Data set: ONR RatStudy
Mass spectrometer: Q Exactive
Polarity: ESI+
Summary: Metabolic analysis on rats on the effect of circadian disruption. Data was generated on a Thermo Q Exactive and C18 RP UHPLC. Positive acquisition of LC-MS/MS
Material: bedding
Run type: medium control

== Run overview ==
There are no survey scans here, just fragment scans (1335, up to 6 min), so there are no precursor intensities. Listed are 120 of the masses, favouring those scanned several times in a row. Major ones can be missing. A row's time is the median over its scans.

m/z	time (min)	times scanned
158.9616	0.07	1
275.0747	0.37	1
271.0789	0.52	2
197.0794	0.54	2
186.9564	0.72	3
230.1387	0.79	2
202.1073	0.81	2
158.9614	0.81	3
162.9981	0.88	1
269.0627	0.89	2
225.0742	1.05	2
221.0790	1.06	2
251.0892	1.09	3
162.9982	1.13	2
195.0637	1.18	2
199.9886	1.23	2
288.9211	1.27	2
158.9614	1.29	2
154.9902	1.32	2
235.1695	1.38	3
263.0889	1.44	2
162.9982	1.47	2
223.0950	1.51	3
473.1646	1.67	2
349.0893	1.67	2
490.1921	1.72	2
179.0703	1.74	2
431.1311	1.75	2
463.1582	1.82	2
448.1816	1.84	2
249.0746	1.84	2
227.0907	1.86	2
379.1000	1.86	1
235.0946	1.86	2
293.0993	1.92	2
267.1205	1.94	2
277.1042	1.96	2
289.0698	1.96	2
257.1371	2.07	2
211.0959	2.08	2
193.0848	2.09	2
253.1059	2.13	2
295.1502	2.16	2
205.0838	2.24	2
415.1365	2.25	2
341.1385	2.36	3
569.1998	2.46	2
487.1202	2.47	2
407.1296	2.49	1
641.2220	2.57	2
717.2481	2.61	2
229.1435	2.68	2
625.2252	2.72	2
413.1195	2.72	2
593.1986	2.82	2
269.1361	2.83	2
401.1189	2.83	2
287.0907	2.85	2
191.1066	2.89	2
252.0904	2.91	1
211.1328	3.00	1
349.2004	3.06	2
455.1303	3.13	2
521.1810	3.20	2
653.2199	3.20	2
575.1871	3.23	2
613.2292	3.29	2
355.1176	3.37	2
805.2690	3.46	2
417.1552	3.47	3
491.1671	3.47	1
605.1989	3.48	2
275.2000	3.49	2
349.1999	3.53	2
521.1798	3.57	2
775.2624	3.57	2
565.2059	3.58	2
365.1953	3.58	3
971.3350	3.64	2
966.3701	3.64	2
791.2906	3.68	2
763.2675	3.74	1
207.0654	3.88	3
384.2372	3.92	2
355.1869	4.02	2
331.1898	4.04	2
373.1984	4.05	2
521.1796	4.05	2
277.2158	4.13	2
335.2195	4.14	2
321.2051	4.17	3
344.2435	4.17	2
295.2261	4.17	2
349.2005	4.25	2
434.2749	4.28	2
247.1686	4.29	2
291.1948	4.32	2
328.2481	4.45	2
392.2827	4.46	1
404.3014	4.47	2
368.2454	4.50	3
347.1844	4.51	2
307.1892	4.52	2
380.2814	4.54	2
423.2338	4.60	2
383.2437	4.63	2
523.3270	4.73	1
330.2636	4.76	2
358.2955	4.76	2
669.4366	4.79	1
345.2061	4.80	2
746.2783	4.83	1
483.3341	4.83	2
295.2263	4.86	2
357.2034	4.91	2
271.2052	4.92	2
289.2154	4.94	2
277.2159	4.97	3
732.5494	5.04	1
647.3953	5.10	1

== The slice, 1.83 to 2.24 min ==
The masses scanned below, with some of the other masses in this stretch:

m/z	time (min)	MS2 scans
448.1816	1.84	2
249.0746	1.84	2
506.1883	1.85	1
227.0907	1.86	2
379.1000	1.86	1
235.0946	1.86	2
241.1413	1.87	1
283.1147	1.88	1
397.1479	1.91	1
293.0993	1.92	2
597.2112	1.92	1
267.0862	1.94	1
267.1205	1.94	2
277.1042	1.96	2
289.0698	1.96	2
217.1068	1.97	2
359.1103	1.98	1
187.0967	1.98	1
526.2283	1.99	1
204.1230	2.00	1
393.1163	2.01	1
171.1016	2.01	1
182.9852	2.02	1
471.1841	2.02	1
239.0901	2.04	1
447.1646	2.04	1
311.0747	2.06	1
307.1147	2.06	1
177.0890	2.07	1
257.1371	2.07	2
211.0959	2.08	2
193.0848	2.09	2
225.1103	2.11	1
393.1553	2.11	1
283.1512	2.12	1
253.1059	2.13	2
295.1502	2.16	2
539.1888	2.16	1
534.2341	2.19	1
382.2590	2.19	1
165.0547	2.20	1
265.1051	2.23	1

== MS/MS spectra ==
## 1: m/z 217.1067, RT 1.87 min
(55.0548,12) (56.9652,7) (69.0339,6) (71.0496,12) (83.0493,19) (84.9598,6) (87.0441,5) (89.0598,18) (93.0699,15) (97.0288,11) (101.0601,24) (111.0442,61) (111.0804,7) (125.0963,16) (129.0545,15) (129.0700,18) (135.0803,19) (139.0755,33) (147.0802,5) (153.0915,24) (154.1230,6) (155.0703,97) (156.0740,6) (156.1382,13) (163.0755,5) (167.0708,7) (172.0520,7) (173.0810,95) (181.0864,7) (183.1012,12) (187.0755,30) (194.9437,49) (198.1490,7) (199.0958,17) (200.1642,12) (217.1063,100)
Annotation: Ion formula probably C10H17O5+.
Peaks: 217.1063 precursor | 199.0958 C10H15O4+ (loss of H2O) | 181.0864 C10H13O3+ (loss of 2 H2O) | 173.0810 C8H13O4+ (loss of C2H4O) | 167.0708 C9H11O3+ | 163.0755 C10H11O2+ (loss of 3 H2O) | 155.0703 C8H11O3+ (loss of C2H6O2) | 153.0915 C9H13O2+ (loss of CH2O2 + H2O) | 139.0755 C8H11O2+ (loss of C2H6O3) | 135.0803 C9H11O+ | 129.0545 C6H9O3+ (loss of C4H8O2) | 125.0963 C8H13O+ (loss of C2H4O4) | 111.0804 C7H11O+ (loss of C3H6O4) | 111.0442 C6H7O2+ (loss of C4H10O3) | 101.0601 C5H9O2+ (loss of C5H8O3) | 97.0288 C5H5O2+ (loss of C5H12O3) | 93.0699 C7H9+ (loss of C3H8O5) | 89.0598 C4H9O2+ (loss of C6H8O3) | 87.0441 C4H7O2+ (loss of C6H10O3) | 83.0493 C5H7O+ (loss of C5H10O4) | 71.0496 C4H7O+ (loss of C6H10O4) | 69.0339 C4H5O+ (loss of C6H12O4) | 55.0548 C4H7+ (loss of C6H10O5)

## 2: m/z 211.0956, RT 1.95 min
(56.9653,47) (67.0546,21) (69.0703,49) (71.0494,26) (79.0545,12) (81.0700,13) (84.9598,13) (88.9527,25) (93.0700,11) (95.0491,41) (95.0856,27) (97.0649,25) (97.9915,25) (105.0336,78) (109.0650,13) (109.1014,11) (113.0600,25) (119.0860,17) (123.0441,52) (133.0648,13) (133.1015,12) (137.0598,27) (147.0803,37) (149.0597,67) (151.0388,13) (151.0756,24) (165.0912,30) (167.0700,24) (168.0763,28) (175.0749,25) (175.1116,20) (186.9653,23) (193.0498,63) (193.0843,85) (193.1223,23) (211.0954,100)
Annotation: Composition C11H15O4+; not identified further.
Peaks: 211.0954 precursor | 175.0749 C11H11O2+ (loss of 2 H2O) | 167.0700 C9H11O3+ (loss of C2H4O) | 165.0912 C10H13O2+ (loss of CH2O2) | 151.0756 C9H11O2+ (loss of C2H4O2) | 151.0388 C8H7O3+ (loss of C3H8O) | 149.0597 C9H9O2+ (loss of C2H6O2) | 147.0803 C10H11O+ (loss of CH2O2 + H2O) | 137.0598 C8H9O2+ (loss of C3H6O2) | 133.1015 C10H13+ (loss of CH2O4) | 133.0648 C9H9O+ (loss of C2H6O3) | 123.0441 C7H7O2+ (loss of C4H8O2) | 119.0860 C9H11+ (loss of C2H4O4) | 113.0600 C6H9O2+ (loss of C5H6O2) | 109.1014 C8H13+ (loss of C3H2O4) | 109.0650 C7H9O+ (loss of C4H6O3) | 105.0336 C7H5O+ (loss of C4H10O3) | 97.0649 C6H9O+ (loss of C5H6O3) | 95.0856 C7H11+ (loss of C4H4O4) | 95.0491 C6H7O+ (loss of C5H8O3) | 93.0700 C7H9+ (loss of C4H6O4) | 81.0700 C6H9+ (loss of C5H6O4) | 79.0545 C6H7+ (loss of C5H8O4) | 71.0494 C4H7O+ (loss of C7H8O3) | 69.0703 C5H9+ (loss of C6H6O4) | 67.0546 C5H7+ (loss of C6H8O4)

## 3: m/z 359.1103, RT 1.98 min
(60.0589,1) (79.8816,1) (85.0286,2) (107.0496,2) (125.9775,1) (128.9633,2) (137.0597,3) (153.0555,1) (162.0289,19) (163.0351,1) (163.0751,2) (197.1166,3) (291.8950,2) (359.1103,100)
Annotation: Ion C17H20NaO7+, likely [M+Na]+ of C17H20O7; structure open.
Peaks: 359.1103 precursor | 197.1166 C11H17O3+ (loss of C6H3NaO4) | 163.0751 C10H11O2+ (loss of C7H9NaO5) | 162.0289 C7H7NaO3+• | 153.0555 C8H9O3+ | 137.0597 C8H9O2+ | 107.0496 C7H7O+ | 85.0286 C4H5O2+

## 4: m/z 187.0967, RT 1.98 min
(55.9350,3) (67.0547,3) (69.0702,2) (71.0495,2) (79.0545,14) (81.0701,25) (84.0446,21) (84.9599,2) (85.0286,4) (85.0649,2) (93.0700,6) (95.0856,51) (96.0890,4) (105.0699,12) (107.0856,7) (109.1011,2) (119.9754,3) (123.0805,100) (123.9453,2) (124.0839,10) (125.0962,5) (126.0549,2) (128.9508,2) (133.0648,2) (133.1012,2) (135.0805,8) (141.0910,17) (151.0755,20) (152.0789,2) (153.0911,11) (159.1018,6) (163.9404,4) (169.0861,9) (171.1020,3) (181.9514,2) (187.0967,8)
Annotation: Composition C9H15O4+; not identified further.
Peaks: 187.0967 precursor | 169.0861 C9H13O3+ (loss of H2O) | 159.1018 C8H15O3+ (loss of CO) | 151.0755 C9H11O2+ (loss of 2 H2O) | 141.0910 C8H13O2+ (loss of CH2O2) | 125.0962 C8H13O+ (loss of CH2O3) | 123.0805 C8H11O+ (loss of CH2O2 + H2O) | 107.0856 C8H11+ (loss of CH4O4) | 105.0699 C8H9+ | 95.0856 C7H11+ (loss of C2H4O4) | 93.0700 C7H9+ (loss of C2H6O4) | 81.0701 C6H9+ (loss of C3H6O4) | 79.0545 C6H7+ (loss of C3H8O4)

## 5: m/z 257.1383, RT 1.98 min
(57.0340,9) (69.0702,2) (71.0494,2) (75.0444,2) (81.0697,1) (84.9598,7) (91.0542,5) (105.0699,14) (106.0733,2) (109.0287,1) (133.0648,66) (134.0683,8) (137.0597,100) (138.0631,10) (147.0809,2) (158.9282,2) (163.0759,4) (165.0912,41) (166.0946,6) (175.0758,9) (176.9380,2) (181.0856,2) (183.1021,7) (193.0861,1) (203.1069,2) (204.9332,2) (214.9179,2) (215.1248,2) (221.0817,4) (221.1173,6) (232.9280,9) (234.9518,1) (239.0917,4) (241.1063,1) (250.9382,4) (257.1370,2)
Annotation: Tentatively 2-[4-(3-Hydroxypropyl)-2-methoxyphenoxy]-1,3-propanediol, COc1cc(CCCO)ccc1OC(CO)CO (C13H20O5, [M+H]+).
Chance of each structure for C13H20O5 [M+H]+: 2-[4-(3-Hydroxypropyl)-2-methoxyphenoxy]-1,3-propanediol, COc1cc(CCCO)ccc1OC(CO)CO, p=0.62 | not listed, p=0.38
Peaks: 257.1370 precursor | 221.1173 C13H17O3+ (loss of 2 H2O) | 183.1021 C10H15O3+ (loss of C3H6O2) | 175.0758 C11H11O2+ | 165.0912 C10H13O2+ (loss of C3H8O3) | 163.0759 C10H11O2+ | 137.0597 C8H9O2+ (loss of C5H12O3) | 133.0648 C9H9O+ | 105.0699 C8H9+ (loss of C5H12O5) | 91.0542 C7H7+ (loss of C6H14O5) | 57.0340 C3H5O+

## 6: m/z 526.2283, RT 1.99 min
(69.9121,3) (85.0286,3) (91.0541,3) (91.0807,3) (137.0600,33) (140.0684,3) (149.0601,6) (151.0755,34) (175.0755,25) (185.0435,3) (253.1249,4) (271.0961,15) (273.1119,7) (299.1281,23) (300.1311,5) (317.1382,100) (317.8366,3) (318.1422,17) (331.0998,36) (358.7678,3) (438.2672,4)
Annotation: Tentatively 4,7'-Epoxy-3'-methoxy-4',5,9,9'-lignanetetrol 9'-glucoside, COc1cc(C2Oc3c(O)cc(CCCO)cc3C2COC2OC(CO)C(O)C(O)C2O)ccc1O or a related isomer (C25H32O11, [M+NH4]+).
Chance of each structure for C25H32O11 [M+NH4]+: 4,7'-Epoxy-3'-methoxy-4',5,9,9'-lignanetetrol 9'-glucoside, COc1cc(C2Oc3c(O)cc(CCCO)cc3C2COC2OC(CO)C(O)C(O)C2O)ccc1O, p=0.28 | Massonianoside D, COc1cc(C2Oc3c(O)cc(CCCO)cc3C2CO)ccc1OC1OC(CO)C(O)C(O)C1O, p=0.04 | not listed, p=0.68
Peaks: 317.1382 C18H21O5+ | 299.1281 C18H19O4+ | 273.1119 C16H17O4+ | 271.0961 C16H15O4+ | 175.0755 C11H11O2+ | 151.0755 C9H11O2+ | 149.0601 C9H9O2+ | 137.0600 C8H9O2+

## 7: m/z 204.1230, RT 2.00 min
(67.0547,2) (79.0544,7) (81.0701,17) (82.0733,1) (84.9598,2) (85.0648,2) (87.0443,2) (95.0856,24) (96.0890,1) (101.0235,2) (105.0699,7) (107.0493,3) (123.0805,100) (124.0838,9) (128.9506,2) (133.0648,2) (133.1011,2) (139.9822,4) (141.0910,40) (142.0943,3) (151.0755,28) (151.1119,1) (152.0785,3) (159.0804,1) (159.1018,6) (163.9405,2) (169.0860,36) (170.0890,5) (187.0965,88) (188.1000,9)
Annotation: Composition C9H18NO4+; not identified further.
Peaks: 187.0965 C9H15O4+ (loss of NH3) | 169.0860 C9H13O3+ (loss of H2O + NH3) | 159.1018 C8H15O3+ (loss of CH3NO) | 151.0755 C9H11O2+ (loss of 2 H2O + NH3) | 141.0910 C8H13O2+ (loss of CH5NO2) | 123.0805 C8H11O+ | 105.0699 C8H9+ | 95.0856 C7H11+ (loss of C2H7NO4) | 81.0701 C6H9+ (loss of C3H9NO4) | 79.0544 C6H7+

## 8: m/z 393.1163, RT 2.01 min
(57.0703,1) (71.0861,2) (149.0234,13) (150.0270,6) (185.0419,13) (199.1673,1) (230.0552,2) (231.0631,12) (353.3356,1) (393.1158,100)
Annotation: Ion C17H22NaO9+, likely [M+Na]+ of C17H22O9; structure open.
Peaks: 393.1158 precursor | 231.0631 C11H12NaO4+ (loss of C6H10O5) | 230.0552 C11H11NaO4+• | 185.0419 C6H10NaO5+ | 149.0234 C8H5O3+ | 71.0861 C5H11+ | 57.0703 C4H9+

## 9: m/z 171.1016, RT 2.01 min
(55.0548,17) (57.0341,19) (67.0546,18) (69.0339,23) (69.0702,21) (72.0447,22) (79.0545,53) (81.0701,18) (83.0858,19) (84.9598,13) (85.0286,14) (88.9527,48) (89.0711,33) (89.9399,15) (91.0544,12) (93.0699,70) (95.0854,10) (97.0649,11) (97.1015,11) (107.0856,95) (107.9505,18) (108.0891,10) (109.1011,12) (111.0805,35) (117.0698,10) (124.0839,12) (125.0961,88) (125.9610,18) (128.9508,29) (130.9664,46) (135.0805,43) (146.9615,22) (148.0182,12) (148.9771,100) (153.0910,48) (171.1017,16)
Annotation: Ion C9H15O3+, likely [M+H]+ of C9H14O3; structure open.
Peaks: 171.1017 precursor | 153.0910 C9H13O2+ (loss of H2O) | 135.0805 C9H11O+ (loss of 2 H2O) | 125.0961 C8H13O+ (loss of CH2O2) | 117.0698 C9H9+ (loss of 3 H2O) | 111.0805 C7H11O+ (loss of C2H4O2) | 109.1011 C8H13+ (loss of CH2O3) | 107.0856 C8H11+ (loss of CH2O2 + H2O) | 97.1015 C7H13+ (loss of C2H2O3) | 97.0649 C6H9O+ (loss of C3H6O2) | 95.0854 C7H11+ (loss of C2H4O3) | 93.0699 C7H9+ (loss of C2H6O3) | 91.0544 C7H7+ | 85.0286 C4H5O2+ (loss of C5H10O) | 83.0858 C6H11+ (loss of C3H4O3) | 81.0701 C6H9+ (loss of C3H6O3) | 79.0545 C6H7+ (loss of C3H8O3) | 69.0702 C5H9+ (loss of C4H6O3) | 69.0339 C4H5O+ (loss of C5H10O2) | 67.0546 C5H7+ (loss of C4H8O3) | 57.0341 C3H5O+ (loss of C6H10O2) | 55.0548 C4H7+ (loss of C5H8O3)

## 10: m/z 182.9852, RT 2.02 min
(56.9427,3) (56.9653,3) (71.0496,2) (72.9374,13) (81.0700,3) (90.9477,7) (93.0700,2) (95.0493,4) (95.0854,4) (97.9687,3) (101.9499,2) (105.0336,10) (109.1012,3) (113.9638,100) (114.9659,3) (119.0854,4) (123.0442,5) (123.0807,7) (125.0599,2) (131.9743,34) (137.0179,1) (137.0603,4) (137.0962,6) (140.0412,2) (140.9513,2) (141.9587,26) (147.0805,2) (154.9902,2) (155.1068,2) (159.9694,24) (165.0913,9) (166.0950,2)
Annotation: Likely inorganic or metal-containing ion.

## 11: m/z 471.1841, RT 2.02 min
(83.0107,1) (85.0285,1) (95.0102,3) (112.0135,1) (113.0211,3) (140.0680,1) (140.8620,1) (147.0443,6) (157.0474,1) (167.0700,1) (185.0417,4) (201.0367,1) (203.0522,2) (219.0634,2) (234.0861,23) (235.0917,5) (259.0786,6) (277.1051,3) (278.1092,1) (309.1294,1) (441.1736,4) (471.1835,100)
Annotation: Ion C20H32NaO11+, likely [M+Na]+ of C20H32O11; structure open.
Chance of each structure for C20H32O11 [M+Na]+: COc1cc(CCCO)cc(OC)c1OC(CO)COC1OC(CO)C(O)C(O)C1O (in silico), p=0.19 | COc1cc(OC(CO)COC2OC(CO)C(O)C(O)C2O)c(OC)cc1CCCO, p=0.13 | not listed, p=0.68
Peaks: 471.1835 precursor | 441.1736 C19H30NaO10+ (loss of CH2O) | 277.1051 C13H18NaO5+ (loss of C7H14O6) | 259.0786 C9H16NaO7+ | 234.0861 C11H15NaO4+• | 219.0634 C10H12NaO4+ | 203.0522 C6H12NaO6+ | 201.0367 C6H10NaO6+ | 185.0417 C6H10NaO5+ | 147.0443 C9H7O2+ | 113.0211 C3H6NaO3+ | 95.0102 C3H4NaO2+

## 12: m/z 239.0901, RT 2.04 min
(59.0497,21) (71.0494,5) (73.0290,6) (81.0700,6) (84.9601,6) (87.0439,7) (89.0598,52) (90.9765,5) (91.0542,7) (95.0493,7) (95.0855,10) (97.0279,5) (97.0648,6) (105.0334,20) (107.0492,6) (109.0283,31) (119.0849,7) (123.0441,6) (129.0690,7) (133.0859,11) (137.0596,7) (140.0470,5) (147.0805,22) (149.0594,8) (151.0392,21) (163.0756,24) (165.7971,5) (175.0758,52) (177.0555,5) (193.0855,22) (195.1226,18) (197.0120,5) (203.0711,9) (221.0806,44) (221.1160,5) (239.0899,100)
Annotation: Ion formula probably C10H16NaO5+. This ion alone may not settle the call.
Peaks: 239.0899 precursor | 163.0756 C10H11O2+ | 151.0392 C8H7O3+ | 149.0594 C9H9O2+ | 147.0805 C10H11O+ | 137.0596 C8H9O2+ | 133.0859 C6H13O3+ (loss of C4H3NaO2) | 129.0690 C10H9+ | 123.0441 C7H7O2+ | 119.0849 C9H11+ | 109.0283 C6H5O2+ | 107.0492 C7H7O+ | 105.0334 C7H5O+ | 97.0648 C6H9O+ (loss of C4H7NaO4) | 97.0279 C5H5O2+ (loss of C5H11NaO3) | 95.0855 C7H11+ (loss of C3H5NaO5) | 95.0493 C6H7O+ (loss of C4H9NaO4) | 91.0542 C7H7+ | 89.0598 C4H9O2+ (loss of C6H7NaO3) | 87.0439 C4H7O2+ (loss of C6H9NaO3) | 81.0700 C6H9+ (loss of C4H7NaO5) | 73.0290 C3H5O2+ (loss of C7H11NaO3) | 71.0494 C4H7O+ (loss of C6H9NaO4) | 59.0497 C3H7O+ (loss of C7H9NaO4)

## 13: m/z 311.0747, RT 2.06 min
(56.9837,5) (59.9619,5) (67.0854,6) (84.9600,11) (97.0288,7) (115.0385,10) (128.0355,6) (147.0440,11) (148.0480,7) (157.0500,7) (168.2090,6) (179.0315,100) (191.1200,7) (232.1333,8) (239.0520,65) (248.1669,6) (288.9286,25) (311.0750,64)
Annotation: Losses from the precursor: C5H8O4 to 179.0315. By mass alone: 115.0385 C5H7O3+, 97.0288 C5H5O2+.

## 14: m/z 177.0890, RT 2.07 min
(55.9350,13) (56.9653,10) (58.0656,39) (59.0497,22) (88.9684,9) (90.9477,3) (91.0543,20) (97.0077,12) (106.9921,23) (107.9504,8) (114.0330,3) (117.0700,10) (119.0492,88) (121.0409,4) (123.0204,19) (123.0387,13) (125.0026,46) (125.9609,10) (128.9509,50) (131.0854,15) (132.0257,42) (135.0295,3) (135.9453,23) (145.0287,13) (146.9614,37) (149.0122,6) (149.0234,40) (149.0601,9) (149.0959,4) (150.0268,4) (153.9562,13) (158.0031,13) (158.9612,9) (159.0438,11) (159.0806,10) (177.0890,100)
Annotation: By mass alone: 131.0854 C10H11+, 59.0497 C3H7O+, 58.0656 C3H8N+.

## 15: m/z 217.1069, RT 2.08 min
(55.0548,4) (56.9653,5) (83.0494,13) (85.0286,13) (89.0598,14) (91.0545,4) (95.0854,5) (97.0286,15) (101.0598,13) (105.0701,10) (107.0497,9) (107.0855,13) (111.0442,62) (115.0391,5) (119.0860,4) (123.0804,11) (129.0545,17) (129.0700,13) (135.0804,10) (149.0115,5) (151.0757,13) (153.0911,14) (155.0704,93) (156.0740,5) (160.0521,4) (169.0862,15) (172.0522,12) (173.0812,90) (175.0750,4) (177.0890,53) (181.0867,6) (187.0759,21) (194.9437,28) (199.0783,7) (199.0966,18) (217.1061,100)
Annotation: Ion formula probably C10H17O5+.
Peaks: 217.1061 precursor | 199.0966 C10H15O4+ (loss of H2O) | 181.0867 C10H13O3+ (loss of 2 H2O) | 173.0812 C8H13O4+ (loss of C2H4O) | 169.0862 C9H13O3+ (loss of CH4O2) | 155.0704 C8H11O3+ (loss of C2H6O2) | 153.0911 C9H13O2+ (loss of CH2O2 + H2O) | 151.0757 C9H11O2+ | 135.0804 C9H11O+ | 129.0545 C6H9O3+ (loss of C4H8O2) | 123.0804 C8H11O+ (loss of C2H6O4) | 119.0860 C9H11+ | 115.0391 C5H7O3+ (loss of C5H10O2) | 111.0442 C6H7O2+ (loss of C4H10O3) | 107.0855 C8H11+ (loss of C2H6O5) | 107.0497 C7H7O+ | 105.0701 C8H9+ | 101.0598 C5H9O2+ (loss of C5H8O3) | 97.0286 C5H5O2+ (loss of C5H12O3) | 95.0854 C7H11+ (loss of C3H6O5) | 89.0598 C4H9O2+ (loss of C6H8O3) | 85.0286 C4H5O2+ (loss of C6H12O3) | 83.0494 C5H7O+ (loss of C5H10O4) | 55.0548 C4H7+ (loss of C6H10O5)

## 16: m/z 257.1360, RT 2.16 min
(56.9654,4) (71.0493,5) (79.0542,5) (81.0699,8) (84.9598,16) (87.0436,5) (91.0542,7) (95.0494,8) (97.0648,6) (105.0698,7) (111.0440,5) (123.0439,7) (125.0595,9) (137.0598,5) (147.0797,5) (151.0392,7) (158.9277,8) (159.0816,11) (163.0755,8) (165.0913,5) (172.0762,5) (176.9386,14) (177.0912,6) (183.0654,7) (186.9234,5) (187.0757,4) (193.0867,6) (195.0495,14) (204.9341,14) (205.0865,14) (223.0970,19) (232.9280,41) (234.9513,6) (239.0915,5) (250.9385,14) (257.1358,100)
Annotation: By mass alone: 105.0698 C8H9+, 91.0542 C7H7+, 87.0436 C4H7O2+, 81.0699 C6H9+, 79.0542 C6H7+.

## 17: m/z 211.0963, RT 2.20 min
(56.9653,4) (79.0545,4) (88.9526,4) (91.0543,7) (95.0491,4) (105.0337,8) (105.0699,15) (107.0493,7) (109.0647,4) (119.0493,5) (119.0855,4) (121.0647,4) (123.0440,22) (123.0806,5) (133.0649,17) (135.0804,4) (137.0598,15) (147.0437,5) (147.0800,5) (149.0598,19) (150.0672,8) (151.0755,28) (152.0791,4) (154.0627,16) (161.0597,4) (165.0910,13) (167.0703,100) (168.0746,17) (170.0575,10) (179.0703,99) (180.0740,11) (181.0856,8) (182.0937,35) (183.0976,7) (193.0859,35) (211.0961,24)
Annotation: Composition C11H15O4+; not identified further.
Peaks: 211.0961 precursor | 193.0859 C11H13O3+ (loss of H2O) | 182.0937 C10H14O3+• | 181.0856 C10H13O3+ (loss of CH2O) | 179.0703 C10H11O3+ (loss of CH4O) | 167.0703 C9H11O3+ (loss of C2H4O) | 165.0910 C10H13O2+ (loss of CH2O2) | 154.0627 C8H10O3+• | 151.0755 C9H11O2+ (loss of C2H4O2) | 149.0598 C9H9O2+ (loss of C2H6O2) | 147.0800 C10H11O+ (loss of CH2O2 + H2O) | 147.0437 C9H7O2+ | 137.0598 C8H9O2+ (loss of C3H6O2) | 133.0649 C9H9O+ (loss of C2H6O3) | 123.0806 C8H11O+ (loss of C3H4O3) | 123.0440 C7H7O2+ (loss of C4H8O2) | 121.0647 C8H9O+ (loss of C3H6O3) | 119.0493 C8H7O+ (loss of C3H8O3) | 109.0647 C7H9O+ (loss of C4H6O3) | 107.0493 C7H7O+ (loss of C4H8O3) | 105.0699 C8H9+ (loss of C3H6O4) | 105.0337 C7H5O+ (loss of C4H10O3) | 91.0543 C7H7+ (loss of C4H8O4) | 79.0545 C6H7+ (loss of C5H8O4)

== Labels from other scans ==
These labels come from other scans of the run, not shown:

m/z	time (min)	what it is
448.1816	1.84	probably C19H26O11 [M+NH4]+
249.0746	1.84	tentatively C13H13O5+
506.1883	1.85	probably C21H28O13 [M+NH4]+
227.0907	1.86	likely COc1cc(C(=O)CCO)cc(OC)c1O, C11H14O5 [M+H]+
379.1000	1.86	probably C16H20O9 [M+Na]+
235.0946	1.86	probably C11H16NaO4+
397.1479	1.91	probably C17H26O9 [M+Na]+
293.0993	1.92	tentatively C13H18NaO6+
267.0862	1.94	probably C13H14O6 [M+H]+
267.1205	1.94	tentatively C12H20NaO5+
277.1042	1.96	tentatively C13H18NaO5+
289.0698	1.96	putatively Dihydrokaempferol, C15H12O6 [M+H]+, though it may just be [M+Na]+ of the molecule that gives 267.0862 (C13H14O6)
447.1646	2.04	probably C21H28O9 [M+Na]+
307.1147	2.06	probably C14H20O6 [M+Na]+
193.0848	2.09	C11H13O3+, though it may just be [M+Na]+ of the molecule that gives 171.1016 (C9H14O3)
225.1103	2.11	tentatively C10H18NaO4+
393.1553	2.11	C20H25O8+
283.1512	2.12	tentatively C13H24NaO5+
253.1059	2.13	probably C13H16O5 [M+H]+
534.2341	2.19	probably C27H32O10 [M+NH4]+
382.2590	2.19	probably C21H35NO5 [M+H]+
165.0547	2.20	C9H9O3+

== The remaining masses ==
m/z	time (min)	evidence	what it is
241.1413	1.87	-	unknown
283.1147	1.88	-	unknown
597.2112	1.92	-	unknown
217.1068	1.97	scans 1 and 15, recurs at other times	tentatively C10H17O5+ (perhaps background, or a peak's tail)
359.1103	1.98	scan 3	probably C17H20O7 [M+Na]+
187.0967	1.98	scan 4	C9H15O4+
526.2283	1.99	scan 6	tentatively 4,7'-Epoxy-3'-methoxy-4',5,9,9'-lignanetetrol 9'-glucoside or an isomer, C25H32O11 [M+NH4]+
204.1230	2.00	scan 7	C9H18NO4+
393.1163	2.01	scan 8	probably C17H22O9 [M+Na]+
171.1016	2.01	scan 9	probably C9H14O3 [M+H]+
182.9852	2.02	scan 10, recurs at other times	probably an inorganic or metal-containing ion (perhaps background, or a peak's tail)
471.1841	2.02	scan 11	probably C20H32O11 [M+Na]+
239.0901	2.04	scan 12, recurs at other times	tentatively C10H16NaO5+ (perhaps background, or a peak's tail)
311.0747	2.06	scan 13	unknown
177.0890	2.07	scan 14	unknown
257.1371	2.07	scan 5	tentatively 2-[4-(3-Hydroxypropyl)-2-methoxyphenoxy]-1,3-propanediol, C13H20O5 [M+H]+
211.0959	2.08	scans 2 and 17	C11H15O4+
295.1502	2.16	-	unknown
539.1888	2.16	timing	probably [M+Na]+ of the molecule that gives 534.2341 (C27H32O10)
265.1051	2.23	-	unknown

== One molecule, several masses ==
- At 2.19 min, 2 masses probably come from one molecule, C27H32O10: 534.2341 [M+NH4]+ and 539.1888 [M+Na]+.